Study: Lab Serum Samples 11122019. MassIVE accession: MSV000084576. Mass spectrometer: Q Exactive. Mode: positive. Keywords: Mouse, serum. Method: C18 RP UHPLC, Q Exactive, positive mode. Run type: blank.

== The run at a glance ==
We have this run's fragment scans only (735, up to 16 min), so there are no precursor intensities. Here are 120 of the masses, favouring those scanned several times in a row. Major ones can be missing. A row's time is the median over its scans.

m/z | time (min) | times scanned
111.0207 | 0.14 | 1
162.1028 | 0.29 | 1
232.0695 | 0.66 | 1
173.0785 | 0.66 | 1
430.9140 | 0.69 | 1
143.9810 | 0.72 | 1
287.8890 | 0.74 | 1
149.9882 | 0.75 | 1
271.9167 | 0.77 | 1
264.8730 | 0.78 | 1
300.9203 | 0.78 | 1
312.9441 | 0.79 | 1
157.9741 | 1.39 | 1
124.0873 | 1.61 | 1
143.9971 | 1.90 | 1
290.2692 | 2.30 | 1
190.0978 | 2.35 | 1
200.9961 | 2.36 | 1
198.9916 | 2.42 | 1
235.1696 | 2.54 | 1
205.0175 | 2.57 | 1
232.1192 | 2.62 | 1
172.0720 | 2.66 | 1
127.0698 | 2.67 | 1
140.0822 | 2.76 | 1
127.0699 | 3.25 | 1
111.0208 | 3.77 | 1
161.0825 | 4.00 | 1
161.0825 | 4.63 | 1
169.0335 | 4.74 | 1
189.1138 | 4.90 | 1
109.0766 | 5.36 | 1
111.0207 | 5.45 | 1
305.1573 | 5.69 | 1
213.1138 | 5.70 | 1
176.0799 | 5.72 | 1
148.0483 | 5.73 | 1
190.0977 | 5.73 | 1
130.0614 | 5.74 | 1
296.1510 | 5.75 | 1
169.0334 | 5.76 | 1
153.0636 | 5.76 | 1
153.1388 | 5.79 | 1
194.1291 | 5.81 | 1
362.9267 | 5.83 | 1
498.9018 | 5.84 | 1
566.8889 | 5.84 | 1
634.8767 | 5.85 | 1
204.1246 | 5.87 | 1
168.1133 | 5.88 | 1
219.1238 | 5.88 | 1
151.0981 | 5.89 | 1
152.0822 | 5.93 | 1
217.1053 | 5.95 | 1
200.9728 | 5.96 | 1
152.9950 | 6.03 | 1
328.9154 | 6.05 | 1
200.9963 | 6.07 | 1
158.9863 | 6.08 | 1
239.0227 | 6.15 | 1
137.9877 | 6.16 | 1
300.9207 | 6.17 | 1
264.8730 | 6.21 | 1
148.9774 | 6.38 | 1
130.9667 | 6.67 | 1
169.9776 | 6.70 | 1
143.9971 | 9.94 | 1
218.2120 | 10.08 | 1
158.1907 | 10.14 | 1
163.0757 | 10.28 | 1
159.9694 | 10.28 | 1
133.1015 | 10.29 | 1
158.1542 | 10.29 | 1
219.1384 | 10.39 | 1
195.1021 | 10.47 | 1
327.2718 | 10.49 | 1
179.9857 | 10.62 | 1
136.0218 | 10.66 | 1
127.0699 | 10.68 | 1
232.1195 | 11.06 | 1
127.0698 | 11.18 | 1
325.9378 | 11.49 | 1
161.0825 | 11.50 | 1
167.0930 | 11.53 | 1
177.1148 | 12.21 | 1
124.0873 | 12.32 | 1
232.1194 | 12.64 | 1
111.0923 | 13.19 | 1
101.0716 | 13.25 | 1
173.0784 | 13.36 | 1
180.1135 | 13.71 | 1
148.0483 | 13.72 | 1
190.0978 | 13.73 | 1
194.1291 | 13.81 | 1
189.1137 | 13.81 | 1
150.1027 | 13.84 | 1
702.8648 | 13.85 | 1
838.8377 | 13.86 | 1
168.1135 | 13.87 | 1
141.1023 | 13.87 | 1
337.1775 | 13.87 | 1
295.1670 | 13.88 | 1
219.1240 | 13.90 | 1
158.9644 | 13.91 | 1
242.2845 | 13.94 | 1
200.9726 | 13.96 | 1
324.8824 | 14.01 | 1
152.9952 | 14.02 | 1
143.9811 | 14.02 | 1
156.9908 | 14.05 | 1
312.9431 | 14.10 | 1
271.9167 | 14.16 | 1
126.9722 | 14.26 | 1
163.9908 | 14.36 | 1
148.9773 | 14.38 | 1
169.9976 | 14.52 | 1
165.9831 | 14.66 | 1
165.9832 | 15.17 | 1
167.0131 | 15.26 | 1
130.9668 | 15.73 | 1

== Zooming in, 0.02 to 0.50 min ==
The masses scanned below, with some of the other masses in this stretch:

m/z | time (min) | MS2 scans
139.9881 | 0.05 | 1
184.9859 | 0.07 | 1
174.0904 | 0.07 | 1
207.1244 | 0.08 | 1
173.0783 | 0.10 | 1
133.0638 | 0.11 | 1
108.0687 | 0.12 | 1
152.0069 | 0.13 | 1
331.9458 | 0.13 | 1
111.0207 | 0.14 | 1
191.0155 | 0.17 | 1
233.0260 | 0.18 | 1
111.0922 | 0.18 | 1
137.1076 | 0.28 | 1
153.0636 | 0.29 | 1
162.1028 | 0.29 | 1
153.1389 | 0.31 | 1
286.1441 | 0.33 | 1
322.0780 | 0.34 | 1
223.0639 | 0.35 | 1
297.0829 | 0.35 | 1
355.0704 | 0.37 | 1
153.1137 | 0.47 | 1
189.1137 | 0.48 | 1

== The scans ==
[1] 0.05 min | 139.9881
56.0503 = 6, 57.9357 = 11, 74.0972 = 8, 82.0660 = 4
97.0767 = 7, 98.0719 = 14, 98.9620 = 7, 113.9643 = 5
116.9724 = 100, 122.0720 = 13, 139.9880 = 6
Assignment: Likely nickel adduct ion: NiC4H6N2+.

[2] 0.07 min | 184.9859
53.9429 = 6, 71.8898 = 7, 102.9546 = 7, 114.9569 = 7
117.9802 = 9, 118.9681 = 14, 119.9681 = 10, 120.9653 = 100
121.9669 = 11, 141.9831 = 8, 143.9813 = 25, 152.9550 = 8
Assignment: Likely inorganic or metal-containing ion.

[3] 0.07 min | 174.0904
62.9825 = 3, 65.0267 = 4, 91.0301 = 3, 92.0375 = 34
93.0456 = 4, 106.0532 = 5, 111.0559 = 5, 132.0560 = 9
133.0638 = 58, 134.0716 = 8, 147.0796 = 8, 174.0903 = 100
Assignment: Neutral losses: HCN to 147.0796. Small ions: 134.0716 C7H8N3+, 132.0560 C7H6N3+.

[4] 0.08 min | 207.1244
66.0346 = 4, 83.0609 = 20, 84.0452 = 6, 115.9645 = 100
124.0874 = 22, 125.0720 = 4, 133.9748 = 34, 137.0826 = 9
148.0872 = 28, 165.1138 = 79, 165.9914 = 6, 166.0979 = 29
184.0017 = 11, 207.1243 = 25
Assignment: The ion is C10H15N4O+.
Assigned peaks:
  207.1243: C10H15N4O+ precursor
  166.0979: C8H12N3O+ loss of C2H3N
  165.1138: C8H13N4+ loss of C2H2O
  148.0872: C8H10N3+ loss of C2H5NO
  137.0826: C6H9N4+ loss of C4H6O
  125.0720: C6H9N2O+ loss of C4H6N2
  124.0874: C6H10N3+ loss of C4H5NO
  84.0452: C4H6NO+ loss of C6H9N3
  83.0609: C4H7N2+ loss of C6H8N2O
  66.0346: C4H4N+ loss of C6H11N3O

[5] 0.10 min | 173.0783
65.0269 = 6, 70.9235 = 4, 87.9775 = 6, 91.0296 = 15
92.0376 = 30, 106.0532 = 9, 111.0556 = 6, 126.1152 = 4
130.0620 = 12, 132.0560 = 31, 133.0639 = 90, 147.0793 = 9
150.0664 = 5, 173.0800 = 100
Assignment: Small ions: 111.0556 C5H7N2O+, 91.0296 C5H3N2+.

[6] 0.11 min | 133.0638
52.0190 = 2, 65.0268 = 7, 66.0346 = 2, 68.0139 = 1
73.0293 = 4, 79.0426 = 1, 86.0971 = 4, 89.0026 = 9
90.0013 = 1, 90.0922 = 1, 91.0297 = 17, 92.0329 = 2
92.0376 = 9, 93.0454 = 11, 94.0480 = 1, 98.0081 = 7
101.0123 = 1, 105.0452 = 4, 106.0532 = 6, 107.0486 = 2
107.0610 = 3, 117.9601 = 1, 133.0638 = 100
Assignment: Neutral losses: HCN to 106.0532. Small ions: 105.0452 C6H5N2+, 93.0454 C5H5N2+, 91.0297 C5H3N2+, 66.0346 C4H4N+.

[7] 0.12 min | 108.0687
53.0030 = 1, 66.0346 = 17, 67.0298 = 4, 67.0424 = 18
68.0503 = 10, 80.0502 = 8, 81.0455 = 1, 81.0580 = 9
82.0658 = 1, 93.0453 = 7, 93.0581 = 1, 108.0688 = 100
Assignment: Neutral losses: HCN to 81.0580. Small ions: 93.0453 C5H5N2+, 81.0455 C4H5N2+, 80.0502 C5H6N+, 68.0503 C4H6N+, 67.0298 C3H3N2+, 66.0346 C4H4N+.

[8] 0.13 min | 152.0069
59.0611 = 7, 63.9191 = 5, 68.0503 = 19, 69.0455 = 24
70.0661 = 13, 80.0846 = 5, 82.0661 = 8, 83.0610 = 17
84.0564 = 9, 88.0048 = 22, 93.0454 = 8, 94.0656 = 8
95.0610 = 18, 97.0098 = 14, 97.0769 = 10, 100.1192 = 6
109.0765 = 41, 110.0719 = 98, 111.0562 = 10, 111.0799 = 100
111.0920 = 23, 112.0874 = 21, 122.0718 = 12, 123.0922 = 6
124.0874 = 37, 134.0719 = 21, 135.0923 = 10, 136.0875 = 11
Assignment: Unknown.

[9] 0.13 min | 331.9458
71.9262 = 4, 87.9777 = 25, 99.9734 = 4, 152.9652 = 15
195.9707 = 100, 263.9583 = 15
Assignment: Likely inorganic or metal-containing ion.

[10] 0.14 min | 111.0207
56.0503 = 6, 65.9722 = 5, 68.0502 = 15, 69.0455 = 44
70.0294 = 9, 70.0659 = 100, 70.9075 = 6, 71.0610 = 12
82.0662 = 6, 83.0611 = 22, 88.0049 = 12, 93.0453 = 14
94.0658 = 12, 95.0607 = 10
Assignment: Unknown.

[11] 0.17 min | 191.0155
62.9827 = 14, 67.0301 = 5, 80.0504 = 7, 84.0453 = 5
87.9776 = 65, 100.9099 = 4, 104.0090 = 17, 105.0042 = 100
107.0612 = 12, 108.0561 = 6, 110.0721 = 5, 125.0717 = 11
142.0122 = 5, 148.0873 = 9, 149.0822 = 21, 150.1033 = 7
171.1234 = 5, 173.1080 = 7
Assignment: Not annotated.

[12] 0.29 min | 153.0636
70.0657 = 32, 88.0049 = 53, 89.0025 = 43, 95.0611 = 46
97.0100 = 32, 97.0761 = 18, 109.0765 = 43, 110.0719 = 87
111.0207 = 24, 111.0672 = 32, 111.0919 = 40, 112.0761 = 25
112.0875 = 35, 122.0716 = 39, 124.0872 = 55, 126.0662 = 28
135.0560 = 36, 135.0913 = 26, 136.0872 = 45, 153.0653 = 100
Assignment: Small ions: 111.0672 C4H7N4+, 97.0761 C5H9N2+, 70.0657 C4H8N+. Often a marker: 70.0657 (proline immonium); isomers are possible.

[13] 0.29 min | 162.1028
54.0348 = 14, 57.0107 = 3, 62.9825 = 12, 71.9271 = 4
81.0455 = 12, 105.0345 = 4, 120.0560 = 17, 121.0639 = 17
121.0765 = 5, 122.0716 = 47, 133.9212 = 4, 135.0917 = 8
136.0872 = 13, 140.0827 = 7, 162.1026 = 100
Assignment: The ion is C9H12N3+.
Assigned peaks:
  162.1026: C9H12N3+ precursor
  136.0872: C7H10N3+ loss of C2H2
  135.0917: C8H11N2+ loss of HCN
  122.0716: C6H8N3+ loss of C3H4
  121.0765: C7H9N2+ loss of C2H3N
  121.0639: C6H7N3+•
  120.0560: C6H6N3+ loss of C3H6
  81.0455: C4H5N2+ loss of C5H7N
  54.0348: C3H4N+ loss of C6H8N2

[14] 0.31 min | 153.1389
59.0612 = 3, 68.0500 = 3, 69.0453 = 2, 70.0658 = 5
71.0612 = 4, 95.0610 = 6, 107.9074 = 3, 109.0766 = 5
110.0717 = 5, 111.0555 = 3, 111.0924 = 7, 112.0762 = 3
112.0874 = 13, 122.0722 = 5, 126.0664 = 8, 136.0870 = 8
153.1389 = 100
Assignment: Ion formula probably C9H17N2+.

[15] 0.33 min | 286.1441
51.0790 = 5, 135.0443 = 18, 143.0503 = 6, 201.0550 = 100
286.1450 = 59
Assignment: The ion is C17H20NO3+. Class: Benzodioxoles.
Assigned peaks:
  286.1450: C17H20NO3+ precursor
  201.0550: C12H9O3+ loss of C5H11N
  143.0503: C10H7O+ loss of C7H13NO2
  135.0443: C8H7O2+ loss of C9H13NO

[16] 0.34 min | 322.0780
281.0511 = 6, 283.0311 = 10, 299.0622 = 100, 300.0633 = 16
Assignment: Likely siloxane background ion.

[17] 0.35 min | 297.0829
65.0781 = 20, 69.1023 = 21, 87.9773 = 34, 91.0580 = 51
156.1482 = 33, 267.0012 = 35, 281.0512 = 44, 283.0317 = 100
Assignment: Likely iron adduct ion: FeC10H25O4S+.

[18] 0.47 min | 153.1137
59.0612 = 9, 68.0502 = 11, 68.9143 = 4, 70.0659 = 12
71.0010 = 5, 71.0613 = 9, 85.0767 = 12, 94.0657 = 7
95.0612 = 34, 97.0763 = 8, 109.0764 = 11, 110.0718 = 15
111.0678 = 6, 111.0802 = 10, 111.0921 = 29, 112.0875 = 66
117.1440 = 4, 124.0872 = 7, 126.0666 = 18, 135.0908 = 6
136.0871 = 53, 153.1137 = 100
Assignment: The ion is C7H13N4+.
Assigned peaks:
  153.1137: C7H13N4+ precursor
  136.0871: C7H10N3+ loss of NH3
  124.0872: C6H10N3+ loss of CH3N
  112.0875: C5H10N3+ loss of C2H3N
  111.0921: C6H11N2+ loss of CH2N2
  111.0678: C4H7N4+ loss of C3H6
  110.0718: C5H8N3+ loss of C2H5N
  109.0764: C6H9N2+ loss of CH4N2
  97.0763: C5H9N2+ loss of C2H4N2
  95.0612: C5H7N2+ loss of C2H6N2
  94.0657: C6H8N+ loss of CH5N3
  85.0767: C4H9N2+ loss of C3H4N2
  71.0613: C3H7N2+ loss of C4H6N2
  70.0659: C4H8N+ loss of C3H5N3
  68.0502: C4H6N+ loss of C3H7N3
  59.0612: C2H7N2+ loss of C5H6N2

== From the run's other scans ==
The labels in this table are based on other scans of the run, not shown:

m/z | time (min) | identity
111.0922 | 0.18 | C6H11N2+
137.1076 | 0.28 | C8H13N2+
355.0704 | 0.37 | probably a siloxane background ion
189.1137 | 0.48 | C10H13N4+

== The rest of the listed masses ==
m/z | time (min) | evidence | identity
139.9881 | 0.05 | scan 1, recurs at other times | probably a nickel adduct ion (perhaps background, or a peak's tail)
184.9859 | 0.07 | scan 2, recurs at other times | probably an inorganic or metal-containing ion (perhaps background, or a peak's tail)
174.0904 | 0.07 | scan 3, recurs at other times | unknown (perhaps background, or a peak's tail)
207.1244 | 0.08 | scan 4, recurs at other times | C10H15N4O+ (perhaps background, or a peak's tail)
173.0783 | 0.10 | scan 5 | unknown
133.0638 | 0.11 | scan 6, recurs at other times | unknown (perhaps background, or a peak's tail)
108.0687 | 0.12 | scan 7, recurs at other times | unknown (perhaps background, or a peak's tail)
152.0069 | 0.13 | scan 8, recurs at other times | unknown (perhaps background, or a peak's tail)
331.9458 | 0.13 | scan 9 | probably an inorganic or metal-containing ion
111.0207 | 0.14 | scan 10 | unknown
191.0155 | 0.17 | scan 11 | unknown
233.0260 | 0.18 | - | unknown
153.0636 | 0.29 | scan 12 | unknown
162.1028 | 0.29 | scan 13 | C9H12N3+
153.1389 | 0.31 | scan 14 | tentatively C9H17N2+
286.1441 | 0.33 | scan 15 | C17H20NO3+
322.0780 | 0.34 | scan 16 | probably a siloxane background ion
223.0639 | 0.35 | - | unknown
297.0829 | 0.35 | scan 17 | probably an iron adduct ion
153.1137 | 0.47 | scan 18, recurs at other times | C7H13N4+ (perhaps background, or a peak's tail)